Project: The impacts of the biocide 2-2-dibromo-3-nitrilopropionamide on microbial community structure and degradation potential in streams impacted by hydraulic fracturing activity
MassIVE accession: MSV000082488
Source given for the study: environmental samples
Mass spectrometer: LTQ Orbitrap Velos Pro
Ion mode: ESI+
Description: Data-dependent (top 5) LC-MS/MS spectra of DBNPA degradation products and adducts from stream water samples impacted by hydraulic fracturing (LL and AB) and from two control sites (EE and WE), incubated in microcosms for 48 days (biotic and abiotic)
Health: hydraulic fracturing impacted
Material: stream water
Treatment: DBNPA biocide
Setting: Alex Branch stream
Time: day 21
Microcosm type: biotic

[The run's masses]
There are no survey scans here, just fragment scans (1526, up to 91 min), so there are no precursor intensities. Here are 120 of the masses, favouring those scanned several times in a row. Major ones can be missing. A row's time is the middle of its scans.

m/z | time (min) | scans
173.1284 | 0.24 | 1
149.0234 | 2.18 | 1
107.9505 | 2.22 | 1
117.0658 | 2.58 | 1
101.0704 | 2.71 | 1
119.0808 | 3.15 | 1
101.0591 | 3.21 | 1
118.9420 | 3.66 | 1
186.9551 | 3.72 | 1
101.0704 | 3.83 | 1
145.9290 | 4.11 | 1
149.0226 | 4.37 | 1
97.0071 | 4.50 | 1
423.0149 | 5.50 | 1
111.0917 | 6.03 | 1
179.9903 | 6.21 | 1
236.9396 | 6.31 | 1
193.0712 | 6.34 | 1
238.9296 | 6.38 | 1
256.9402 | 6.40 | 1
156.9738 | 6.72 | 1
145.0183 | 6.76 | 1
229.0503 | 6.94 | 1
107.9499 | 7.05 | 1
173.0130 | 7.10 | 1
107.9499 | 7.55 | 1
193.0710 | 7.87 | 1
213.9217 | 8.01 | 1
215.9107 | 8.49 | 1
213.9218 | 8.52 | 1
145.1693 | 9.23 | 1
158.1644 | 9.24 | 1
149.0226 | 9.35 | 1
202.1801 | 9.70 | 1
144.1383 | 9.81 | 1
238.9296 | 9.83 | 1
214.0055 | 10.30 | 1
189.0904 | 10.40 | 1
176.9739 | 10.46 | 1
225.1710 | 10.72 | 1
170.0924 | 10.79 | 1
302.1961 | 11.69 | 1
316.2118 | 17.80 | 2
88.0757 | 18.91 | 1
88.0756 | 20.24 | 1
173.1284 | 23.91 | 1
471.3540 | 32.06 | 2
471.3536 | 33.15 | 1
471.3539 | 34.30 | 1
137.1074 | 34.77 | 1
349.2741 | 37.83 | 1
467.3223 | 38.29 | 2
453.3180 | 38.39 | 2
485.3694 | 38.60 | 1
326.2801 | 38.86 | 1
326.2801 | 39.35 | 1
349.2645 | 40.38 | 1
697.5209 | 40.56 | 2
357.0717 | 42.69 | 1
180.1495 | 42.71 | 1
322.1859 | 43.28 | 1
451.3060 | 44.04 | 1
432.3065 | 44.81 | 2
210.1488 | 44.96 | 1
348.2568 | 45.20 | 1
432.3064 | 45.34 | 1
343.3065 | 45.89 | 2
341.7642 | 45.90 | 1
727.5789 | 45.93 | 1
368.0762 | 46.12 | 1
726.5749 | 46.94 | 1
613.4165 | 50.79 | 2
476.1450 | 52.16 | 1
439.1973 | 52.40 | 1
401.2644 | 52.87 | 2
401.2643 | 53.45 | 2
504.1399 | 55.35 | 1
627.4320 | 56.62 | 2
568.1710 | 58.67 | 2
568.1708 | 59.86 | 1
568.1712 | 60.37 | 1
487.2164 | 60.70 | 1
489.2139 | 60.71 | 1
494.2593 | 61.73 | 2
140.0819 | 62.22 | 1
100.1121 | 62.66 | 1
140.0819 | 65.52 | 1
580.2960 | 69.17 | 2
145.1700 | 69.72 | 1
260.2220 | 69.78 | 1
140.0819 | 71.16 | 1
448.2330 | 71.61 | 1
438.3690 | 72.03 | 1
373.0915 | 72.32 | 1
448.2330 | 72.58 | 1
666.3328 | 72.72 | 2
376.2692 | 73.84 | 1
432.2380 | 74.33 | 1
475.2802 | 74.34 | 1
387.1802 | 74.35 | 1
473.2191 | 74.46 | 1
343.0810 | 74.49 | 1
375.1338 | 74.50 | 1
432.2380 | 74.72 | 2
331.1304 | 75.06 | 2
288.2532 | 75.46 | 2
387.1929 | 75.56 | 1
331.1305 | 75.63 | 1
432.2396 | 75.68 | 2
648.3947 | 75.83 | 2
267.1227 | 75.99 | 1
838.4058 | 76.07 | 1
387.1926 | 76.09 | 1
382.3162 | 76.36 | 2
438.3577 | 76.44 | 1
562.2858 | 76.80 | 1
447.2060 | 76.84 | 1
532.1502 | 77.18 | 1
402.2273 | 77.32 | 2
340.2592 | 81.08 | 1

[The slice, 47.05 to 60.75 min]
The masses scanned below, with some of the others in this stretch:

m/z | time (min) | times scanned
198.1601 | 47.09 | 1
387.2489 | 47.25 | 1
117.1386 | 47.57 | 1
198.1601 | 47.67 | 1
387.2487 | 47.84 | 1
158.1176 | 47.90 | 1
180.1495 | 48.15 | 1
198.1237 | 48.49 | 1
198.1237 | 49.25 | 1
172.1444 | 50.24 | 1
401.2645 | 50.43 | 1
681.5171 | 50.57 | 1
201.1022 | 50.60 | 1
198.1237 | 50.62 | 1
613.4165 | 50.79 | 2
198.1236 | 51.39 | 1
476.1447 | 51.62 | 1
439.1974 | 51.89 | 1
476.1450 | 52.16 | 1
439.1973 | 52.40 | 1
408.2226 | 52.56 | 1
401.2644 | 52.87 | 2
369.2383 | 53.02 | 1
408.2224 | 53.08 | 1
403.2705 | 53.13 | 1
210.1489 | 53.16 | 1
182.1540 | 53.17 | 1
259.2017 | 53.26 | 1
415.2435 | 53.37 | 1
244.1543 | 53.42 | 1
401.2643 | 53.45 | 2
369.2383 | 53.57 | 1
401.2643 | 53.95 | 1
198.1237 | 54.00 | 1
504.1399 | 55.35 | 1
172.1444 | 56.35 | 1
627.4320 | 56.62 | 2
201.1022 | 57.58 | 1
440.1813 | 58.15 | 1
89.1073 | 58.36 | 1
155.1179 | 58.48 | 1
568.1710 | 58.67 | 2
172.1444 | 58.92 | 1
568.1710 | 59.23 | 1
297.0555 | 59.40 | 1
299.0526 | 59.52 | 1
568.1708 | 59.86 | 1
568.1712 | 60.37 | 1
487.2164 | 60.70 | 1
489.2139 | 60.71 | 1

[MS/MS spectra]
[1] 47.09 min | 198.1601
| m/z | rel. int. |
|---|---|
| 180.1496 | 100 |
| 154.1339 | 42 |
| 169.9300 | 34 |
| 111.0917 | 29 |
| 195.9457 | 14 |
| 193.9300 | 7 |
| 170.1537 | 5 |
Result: Ion formula C10H20N3O+; adduct and structure open. Estimated probability 0.97.
Assigned peaks: 180.1496 = C10H18N3+ loss of H2O; 154.1339 = C8H16N3+ loss of C2H4O; 111.0917 = C6H11N2+ loss of C4H9NO

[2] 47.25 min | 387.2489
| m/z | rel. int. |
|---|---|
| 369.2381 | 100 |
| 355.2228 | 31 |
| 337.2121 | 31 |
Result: C19H35N2O6+; most likely C19H34N2O6 as [M+H]+. No structure assigned. Estimated probability 0.99.
Assigned peaks: 369.2381 = C19H33N2O5+ loss of H2O; 355.2228 = C18H31N2O5+ loss of CH4O; 337.2121 = C18H29N2O4+
Chance of each structure for C19H34N2O6 [M+H]+: COC(=O)CCCCC(=O)NCCCCCCNC(=O)CCCCC(=O)O (in silico) 14%; other 86%

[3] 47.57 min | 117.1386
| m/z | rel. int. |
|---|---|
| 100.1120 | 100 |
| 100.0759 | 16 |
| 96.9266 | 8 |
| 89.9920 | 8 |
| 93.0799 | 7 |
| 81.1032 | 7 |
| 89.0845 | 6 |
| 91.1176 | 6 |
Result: C6H17N2+; most likely C6H16N2 as [M+H]+. No structure assigned. Estimated probability 0.99.
Assigned peaks: 100.1120 = C6H14N+ loss of NH3
Chance of each structure for C6H16N2 [M+H]+: 1,6-Hexanediamine, NCCCCCCN 47%; N',N'-diethylethane-1,2-diamine, CCN(CC)CCN 5%; other 48%

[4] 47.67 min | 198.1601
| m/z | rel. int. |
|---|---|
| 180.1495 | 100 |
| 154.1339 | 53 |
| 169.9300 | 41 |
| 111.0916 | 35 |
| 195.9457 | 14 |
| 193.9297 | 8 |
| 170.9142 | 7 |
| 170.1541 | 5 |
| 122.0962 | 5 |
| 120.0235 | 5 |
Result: Ion formula C10H20N3O+; adduct and structure open. Estimated probability 0.97.
Assigned peaks: 180.1495 = C10H18N3+ loss of H2O; 154.1339 = C8H16N3+ loss of C2H4O; 122.0962 = C8H12N+ loss of C2H8N2O; 111.0916 = C6H11N2+ loss of C4H9NO

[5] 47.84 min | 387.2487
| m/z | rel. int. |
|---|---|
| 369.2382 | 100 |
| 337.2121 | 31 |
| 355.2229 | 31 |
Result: C19H35N2O6+; most likely C19H34N2O6 as [M+H]+. No structure assigned. Estimated probability 0.99.
Assigned peaks: 369.2382 = C19H33N2O5+ loss of H2O; 355.2229 = C18H31N2O5+ loss of CH4O; 337.2121 = C18H29N2O4+
Chance of each structure for C19H34N2O6 [M+H]+: COC(=O)CCCCC(=O)NCCCCCCNC(=O)CCCCC(=O)O (in silico) 14%; other 86%

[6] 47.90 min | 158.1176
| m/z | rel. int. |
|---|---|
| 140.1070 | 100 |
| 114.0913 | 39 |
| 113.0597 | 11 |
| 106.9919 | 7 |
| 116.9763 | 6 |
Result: C8H16NO2+; most likely C8H15NO2 as [M+H]+. No structure assigned. Estimated probability 0.89.
Assigned peaks: 140.1070 = C8H14NO+ loss of H2O; 114.0913 = C6H12NO+ loss of C2H4O; 113.0597 = C6H9O2+ loss of C2H7N

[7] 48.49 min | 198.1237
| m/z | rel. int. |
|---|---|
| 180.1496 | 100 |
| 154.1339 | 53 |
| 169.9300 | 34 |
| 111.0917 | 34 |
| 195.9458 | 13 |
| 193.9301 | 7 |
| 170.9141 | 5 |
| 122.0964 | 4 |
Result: C9H16N3O2+; most likely C9H15N3O2 as [M+H]+. No structure assigned. Much of the strong signal is not assigned to this ion.

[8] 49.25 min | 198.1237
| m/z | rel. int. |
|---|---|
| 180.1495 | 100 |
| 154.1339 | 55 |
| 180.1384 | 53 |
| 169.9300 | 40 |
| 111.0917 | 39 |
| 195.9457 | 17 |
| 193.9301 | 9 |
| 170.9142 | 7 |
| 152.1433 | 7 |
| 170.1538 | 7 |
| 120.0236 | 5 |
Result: Tentative composition C9H16N3O2+. Much of the strong signal is not assigned to this ion.

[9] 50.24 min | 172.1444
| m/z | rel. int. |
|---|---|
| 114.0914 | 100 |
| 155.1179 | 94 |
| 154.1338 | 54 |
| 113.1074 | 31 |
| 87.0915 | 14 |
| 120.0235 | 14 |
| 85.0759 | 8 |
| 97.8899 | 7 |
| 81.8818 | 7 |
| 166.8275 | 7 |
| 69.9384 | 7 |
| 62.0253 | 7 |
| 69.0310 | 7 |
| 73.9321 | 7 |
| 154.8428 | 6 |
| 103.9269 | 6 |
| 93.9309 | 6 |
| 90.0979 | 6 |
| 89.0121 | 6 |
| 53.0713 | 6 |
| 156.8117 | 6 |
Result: C8H18N3O+; most likely C8H17N3O as [M+H]+. No structure assigned. Estimated probability 0.87.
Assigned peaks: 155.1179 = C8H15N2O+ loss of NH3; 154.1338 = C8H16N3+ loss of H2O; 114.0914 = C6H12NO+ loss of C2H6N2; 113.1074 = C6H13N2+ loss of C2H5NO; 87.0915 = C4H11N2+ loss of C4H7NO; 85.0759 = C4H9N2+ loss of C4H9NO

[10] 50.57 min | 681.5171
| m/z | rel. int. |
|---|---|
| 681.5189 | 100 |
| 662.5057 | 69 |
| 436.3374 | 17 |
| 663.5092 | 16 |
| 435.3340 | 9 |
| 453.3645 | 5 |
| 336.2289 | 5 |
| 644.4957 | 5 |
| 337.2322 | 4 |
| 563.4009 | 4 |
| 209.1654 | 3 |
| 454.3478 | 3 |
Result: Tentative composition C36H67N6O6+. The selected precursor is its M+2 isotope peak. Estimated probability 0.62.

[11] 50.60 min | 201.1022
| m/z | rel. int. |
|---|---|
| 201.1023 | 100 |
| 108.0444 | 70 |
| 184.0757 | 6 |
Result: Formula candidates: C12H13N2O+, score 0.96. The first would be C12H12N2O as [M+H]+. Under C12H13N2O+: assigned ions: 184.0757 C12H10NO+, 108.0444 C6H6NO+.

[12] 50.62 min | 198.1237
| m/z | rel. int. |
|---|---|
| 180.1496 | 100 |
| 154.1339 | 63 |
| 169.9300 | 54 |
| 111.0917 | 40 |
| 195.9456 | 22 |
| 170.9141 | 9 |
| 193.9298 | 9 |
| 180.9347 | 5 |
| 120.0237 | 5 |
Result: Tentative composition C9H16N3O2+. Much of the strong signal is not assigned to this ion.

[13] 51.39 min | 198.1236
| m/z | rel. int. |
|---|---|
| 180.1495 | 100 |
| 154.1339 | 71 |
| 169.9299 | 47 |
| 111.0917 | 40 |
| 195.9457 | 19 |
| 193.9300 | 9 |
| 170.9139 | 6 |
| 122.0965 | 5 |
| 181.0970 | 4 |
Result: Tentative composition C9H16N3O2+. Much of the strong signal is not assigned to this ion.

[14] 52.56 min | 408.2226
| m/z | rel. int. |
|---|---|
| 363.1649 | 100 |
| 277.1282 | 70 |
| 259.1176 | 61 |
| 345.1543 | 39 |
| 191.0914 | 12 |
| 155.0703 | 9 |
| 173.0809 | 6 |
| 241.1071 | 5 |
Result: C18H34NO9+; most likely C18H30O9 as [M+NH4]+. No structure assigned. Estimated probability 0.77.
Assigned peaks: 363.1649 = C16H27O9+ loss of C2H7N; 345.1543 = C16H25O8+; 277.1282 = C12H21O7+ loss of C6H13NO2; 259.1176 = C12H19O6+ loss of C6H15NO3; 191.0914 = C8H15O5+; 173.0809 = C8H13O4+; 155.0703 = C8H11O3+
Chance of each structure for C18H30O9 [M+NH4]+: CCOC(=O)CC(C)OC(=O)CC(C)OC(=O)CC(C)OC(=O)CC(C)O (in silico) 18%; other 82%

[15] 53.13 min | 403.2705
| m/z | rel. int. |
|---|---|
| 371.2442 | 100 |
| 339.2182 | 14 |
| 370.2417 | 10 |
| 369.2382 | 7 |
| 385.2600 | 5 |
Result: Precursor loses CH4O to 371.2442. Formula candidates: C22H35N4O3+, score 0.23.

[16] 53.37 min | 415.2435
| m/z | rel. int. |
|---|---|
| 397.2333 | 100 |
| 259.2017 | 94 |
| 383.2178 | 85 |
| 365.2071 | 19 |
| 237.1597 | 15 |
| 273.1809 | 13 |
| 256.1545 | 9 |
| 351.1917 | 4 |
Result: C20H35N2O7+; most likely C20H34N2O7 as [M+H]+. No structure assigned. Estimated probability 0.94.
Assigned peaks: 397.2333 = C20H33N2O6+ loss of H2O; 383.2178 = C19H31N2O6+ loss of CH4O; 365.2071 = C19H29N2O5+; 351.1917 = C18H27N2O5+; 273.1809 = C13H25N2O4+ loss of C7H10O3; 259.2017 = C13H27N2O3+ loss of C7H8O4; 256.1545 = C13H22NO4+ loss of C7H13NO3; 237.1597 = C13H21N2O2+ loss of C7H14O5

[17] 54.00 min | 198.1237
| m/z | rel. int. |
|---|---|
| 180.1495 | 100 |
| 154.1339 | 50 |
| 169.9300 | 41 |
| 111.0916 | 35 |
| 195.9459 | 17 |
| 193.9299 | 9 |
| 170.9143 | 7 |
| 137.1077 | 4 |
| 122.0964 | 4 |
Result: Tentative composition C9H16N3O2+. Much of the strong signal is not assigned to this ion.

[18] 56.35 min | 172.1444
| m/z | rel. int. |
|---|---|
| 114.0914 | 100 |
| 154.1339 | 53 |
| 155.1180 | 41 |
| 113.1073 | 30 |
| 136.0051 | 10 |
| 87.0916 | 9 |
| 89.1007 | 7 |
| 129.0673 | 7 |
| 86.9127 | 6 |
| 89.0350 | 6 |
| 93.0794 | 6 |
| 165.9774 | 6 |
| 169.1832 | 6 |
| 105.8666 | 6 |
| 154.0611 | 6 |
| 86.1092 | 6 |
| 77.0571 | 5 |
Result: C8H18N3O+; most likely C8H17N3O as [M+H]+. No structure assigned. Estimated probability 0.86.
Assigned peaks: 155.1180 = C8H15N2O+ loss of NH3; 154.1339 = C8H16N3+ loss of H2O; 114.0914 = C6H12NO+ loss of C2H6N2; 113.1073 = C6H13N2+ loss of C2H5NO; 87.0916 = C4H11N2+ loss of C4H7NO

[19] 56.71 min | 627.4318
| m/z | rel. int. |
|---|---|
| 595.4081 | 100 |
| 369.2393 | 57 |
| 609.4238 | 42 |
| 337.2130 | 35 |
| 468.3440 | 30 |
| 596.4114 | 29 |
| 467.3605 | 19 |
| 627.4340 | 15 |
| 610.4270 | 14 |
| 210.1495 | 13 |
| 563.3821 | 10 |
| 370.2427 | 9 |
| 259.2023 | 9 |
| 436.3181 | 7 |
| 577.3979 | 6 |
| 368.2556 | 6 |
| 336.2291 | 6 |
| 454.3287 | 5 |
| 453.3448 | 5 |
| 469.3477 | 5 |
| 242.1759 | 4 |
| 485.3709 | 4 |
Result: C32H59N4O8+; most likely C32H58N4O8 as [M+H]+. No structure assigned. Estimated probability 0.99. Class: Fatty Acyls.
Assigned peaks: 627.4340 = C32H59N4O8+ (precursor); 609.4238 = C32H57N4O7+ loss of H2O; 595.4081 = C31H55N4O7+ loss of CH4O; 577.3979 = C31H53N4O6+; 563.3821 = C30H51N4O6+; 369.2393 = C19H33N2O5+; 368.2556 = C19H34N3O4+; 337.2130 = C18H29N2O4+; 336.2291 = C18H30N3O3+; 259.2023 = C13H27N2O3+; 242.1759 = C13H24NO3+; 210.1495 = C12H20NO2+
Chance of each structure for C32H58N4O8 [M+H]+: COC(=O)CCCCC(=O)NCCCCCCNC(=O)CCCCC(=O)NCCCCCCNC(=O)CCCCC(=O)OC (in silico) 15%; other 85%

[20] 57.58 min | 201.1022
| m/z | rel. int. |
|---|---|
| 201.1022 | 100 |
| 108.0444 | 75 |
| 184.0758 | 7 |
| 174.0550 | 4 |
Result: Tentative composition C12H13N2O+. The call may need more than this one scan. Estimated probability 0.64.
Assigned peaks: 201.1022 = C12H13N2O+ (precursor); 184.0758 = C12H10NO+ loss of NH3; 108.0444 = C6H6NO+ loss of C6H7N
Chance of each structure for C12H12N2O [M+H]+: 4,4`-Oxydianiline, Nc1ccc(Oc2ccc(N)cc2)cc1 27%; other 73%

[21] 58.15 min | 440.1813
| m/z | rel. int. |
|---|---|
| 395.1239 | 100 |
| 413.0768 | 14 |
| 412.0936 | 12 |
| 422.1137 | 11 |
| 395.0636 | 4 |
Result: C23H26N3O6+; most likely C23H25N3O6 as [M+H]+. No structure assigned. Estimated probability 0.74.
Assigned peaks: 395.1239 = C21H19N2O6+ loss of C2H7N
Chance of each structure for C23H25N3O6 [M+H]+: CCC(O)(C(=O)O)c1cc2n(c(=O)c1CO)Cc1cc3c(CN(C)C)c(O)ccc3nc1-2 28%; other 72%

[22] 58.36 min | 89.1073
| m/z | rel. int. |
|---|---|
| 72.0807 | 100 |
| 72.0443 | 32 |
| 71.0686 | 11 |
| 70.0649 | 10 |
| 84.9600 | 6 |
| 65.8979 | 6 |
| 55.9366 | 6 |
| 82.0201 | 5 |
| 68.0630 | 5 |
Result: [M+H]+ of C4H12N2; best candidate, uncertain: Putrescine, NCCCCN. Estimated probability 0.58.
Assigned peaks: 72.0807 = C4H10N+ loss of NH3
Chance of each structure for C4H12N2 [M+H]+: Putrescine, NCCCCN 58%; other 42%

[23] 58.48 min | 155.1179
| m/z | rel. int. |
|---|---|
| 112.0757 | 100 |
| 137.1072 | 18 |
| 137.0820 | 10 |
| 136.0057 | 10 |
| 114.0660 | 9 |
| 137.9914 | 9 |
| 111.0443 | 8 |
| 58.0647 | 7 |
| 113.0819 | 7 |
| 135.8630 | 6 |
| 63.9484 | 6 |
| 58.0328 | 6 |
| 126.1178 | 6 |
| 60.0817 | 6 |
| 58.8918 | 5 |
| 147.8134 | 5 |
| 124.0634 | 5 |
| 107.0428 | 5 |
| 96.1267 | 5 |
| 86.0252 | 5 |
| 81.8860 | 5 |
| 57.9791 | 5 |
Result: C8H15N2O+; most likely C8H14N2O as [M+H]+. No structure assigned. Estimated probability 0.94.
Assigned peaks: 137.1072 = C8H13N2+ loss of H2O; 112.0757 = C6H10NO+ loss of C2H5N; 60.0817 = C3H10N+ loss of C5H5NO; 58.0647 = C3H8N+ loss of C5H7NO

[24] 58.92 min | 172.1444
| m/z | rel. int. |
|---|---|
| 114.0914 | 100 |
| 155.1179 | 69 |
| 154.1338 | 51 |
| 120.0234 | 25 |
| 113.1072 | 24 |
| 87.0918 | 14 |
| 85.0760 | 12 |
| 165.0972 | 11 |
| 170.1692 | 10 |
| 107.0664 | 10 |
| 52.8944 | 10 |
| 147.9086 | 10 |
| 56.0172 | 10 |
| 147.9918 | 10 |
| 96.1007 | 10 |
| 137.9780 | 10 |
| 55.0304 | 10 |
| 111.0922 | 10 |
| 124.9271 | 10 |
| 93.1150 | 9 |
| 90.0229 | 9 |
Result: Tentative composition C8H18N3O+. The call may need more than this one scan. Estimated probability 0.81.
Assigned peaks: 155.1179 = C8H15N2O+ loss of NH3; 154.1338 = C8H16N3+ loss of H2O; 114.0914 = C6H12NO+ loss of C2H6N2; 113.1072 = C6H13N2+ loss of C2H5NO; 111.0922 = C6H11N2+ loss of C2H7NO; 87.0918 = C4H11N2+ loss of C4H7NO; 85.0760 = C4H9N2+ loss of C4H9NO

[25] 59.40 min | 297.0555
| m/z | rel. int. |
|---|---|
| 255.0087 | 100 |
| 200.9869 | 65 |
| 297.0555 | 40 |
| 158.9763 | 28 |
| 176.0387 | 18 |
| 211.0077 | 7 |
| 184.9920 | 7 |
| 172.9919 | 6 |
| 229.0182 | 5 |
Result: [M+H]+, C14H14Cl2N2O, C=CCOC(Cn1ccnc1)c1ccc(Cl)cc1Cl, imazalil [level 2].
Assigned peaks: 297.0555 = C14H15Cl2N2O+ (precursor); 255.0087 = C11H9Cl2N2O+ loss of C3H6; 229.0182 = C11H11Cl2O+ (*CC(OCC=C)c1ccc(Cl)cc1Cl); 211.0077 = C11H9Cl2+ loss of C3H6N2O; 200.9869 = C9H7Cl2O+ loss of C5H8N2; 184.9920 = C9H7Cl2+ loss of C5H8N2O; 176.0387 = C11H9Cl+•; 172.9919 = C8H7Cl2+ loss of C6H8N2O; 158.9763 = C7H5Cl2+ loss of C7H10N2O

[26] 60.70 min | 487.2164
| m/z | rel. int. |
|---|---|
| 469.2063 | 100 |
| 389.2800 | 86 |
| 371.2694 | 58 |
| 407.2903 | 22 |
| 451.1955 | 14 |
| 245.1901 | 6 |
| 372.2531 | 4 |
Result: Precursor loses H2O to 469.2063, 2 H2O to 451.1955.

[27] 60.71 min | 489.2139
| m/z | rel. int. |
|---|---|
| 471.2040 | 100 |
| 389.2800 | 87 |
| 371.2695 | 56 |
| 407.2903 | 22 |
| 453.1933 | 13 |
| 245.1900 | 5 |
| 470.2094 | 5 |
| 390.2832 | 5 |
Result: Precursor loses H2O to 471.2040, 2 H2O to 453.1933.

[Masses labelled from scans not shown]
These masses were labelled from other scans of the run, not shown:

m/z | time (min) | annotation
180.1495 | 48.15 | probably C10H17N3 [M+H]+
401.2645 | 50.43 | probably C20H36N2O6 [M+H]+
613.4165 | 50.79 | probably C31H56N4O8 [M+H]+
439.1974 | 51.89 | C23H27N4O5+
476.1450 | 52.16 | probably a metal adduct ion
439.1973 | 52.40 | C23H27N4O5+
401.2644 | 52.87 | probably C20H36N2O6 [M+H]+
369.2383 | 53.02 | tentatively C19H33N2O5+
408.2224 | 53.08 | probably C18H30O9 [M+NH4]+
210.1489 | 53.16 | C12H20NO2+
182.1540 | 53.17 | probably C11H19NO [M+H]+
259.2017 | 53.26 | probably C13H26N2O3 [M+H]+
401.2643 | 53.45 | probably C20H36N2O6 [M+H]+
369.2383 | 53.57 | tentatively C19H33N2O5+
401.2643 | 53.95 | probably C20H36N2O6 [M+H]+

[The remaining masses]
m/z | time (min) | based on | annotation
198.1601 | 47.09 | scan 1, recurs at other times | C10H20N3O+ (perhaps background, or a peak's tail)
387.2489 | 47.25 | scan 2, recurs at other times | probably C19H34N2O6 [M+H]+ (perhaps background, or a peak's tail)
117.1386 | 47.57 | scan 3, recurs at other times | probably C6H16N2 [M+H]+ (perhaps background, or a peak's tail)
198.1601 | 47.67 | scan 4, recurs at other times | C10H20N3O+ (perhaps background, or a peak's tail)
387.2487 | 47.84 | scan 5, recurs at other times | probably C19H34N2O6 [M+H]+ (perhaps background, or a peak's tail)
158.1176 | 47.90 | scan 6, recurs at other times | probably C8H15NO2 [M+H]+ (perhaps background, or a peak's tail)
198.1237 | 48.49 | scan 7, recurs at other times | probably C9H15N3O2 [M+H]+ (the spectrum may be mixed) (perhaps background, or a peak's tail)
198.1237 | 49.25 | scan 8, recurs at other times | tentatively C9H16N3O2+ (the spectrum may be mixed) (perhaps background, or a peak's tail)
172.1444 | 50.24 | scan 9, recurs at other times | probably C8H17N3O [M+H]+ (perhaps background, or a peak's tail)
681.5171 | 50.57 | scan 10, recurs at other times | perhaps an isotope peak of C36H67N6O6+ (perhaps background, or a peak's tail)
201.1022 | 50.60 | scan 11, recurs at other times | unassigned (perhaps background, or a peak's tail)
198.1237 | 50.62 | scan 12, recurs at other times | tentatively C9H16N3O2+ (the spectrum may be mixed) (perhaps background, or a peak's tail)
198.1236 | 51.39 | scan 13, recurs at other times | tentatively C9H16N3O2+ (the spectrum may be mixed) (perhaps background, or a peak's tail)
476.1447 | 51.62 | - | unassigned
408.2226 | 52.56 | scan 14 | probably C18H30O9 [M+NH4]+
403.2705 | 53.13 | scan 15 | unassigned
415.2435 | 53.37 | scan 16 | probably C20H34N2O7 [M+H]+
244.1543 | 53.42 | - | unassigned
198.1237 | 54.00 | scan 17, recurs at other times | tentatively C9H16N3O2+ (the spectrum may be mixed) (perhaps background, or a peak's tail)
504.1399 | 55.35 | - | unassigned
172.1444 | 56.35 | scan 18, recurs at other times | probably C8H17N3O [M+H]+ (perhaps background, or a peak's tail)
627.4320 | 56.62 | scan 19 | probably C32H58N4O8 [M+H]+
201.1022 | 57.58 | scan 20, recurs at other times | tentatively C12H13N2O+ (perhaps background, or a peak's tail)
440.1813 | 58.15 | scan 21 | probably C23H25N3O6 [M+H]+
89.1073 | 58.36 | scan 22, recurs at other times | tentatively Putrescine, C4H12N2 [M+H]+ (perhaps background, or a peak's tail)
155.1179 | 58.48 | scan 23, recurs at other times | probably C8H14N2O [M+H]+ (perhaps background, or a peak's tail)
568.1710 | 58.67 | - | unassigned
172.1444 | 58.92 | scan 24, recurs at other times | tentatively C8H18N3O+ (perhaps background, or a peak's tail)
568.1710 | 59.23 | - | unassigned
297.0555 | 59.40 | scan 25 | putatively imazalil, C14H14Cl2N2O [M+H]+
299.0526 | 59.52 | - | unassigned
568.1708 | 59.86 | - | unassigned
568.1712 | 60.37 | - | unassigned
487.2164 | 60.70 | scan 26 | unassigned
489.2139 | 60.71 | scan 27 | unassigned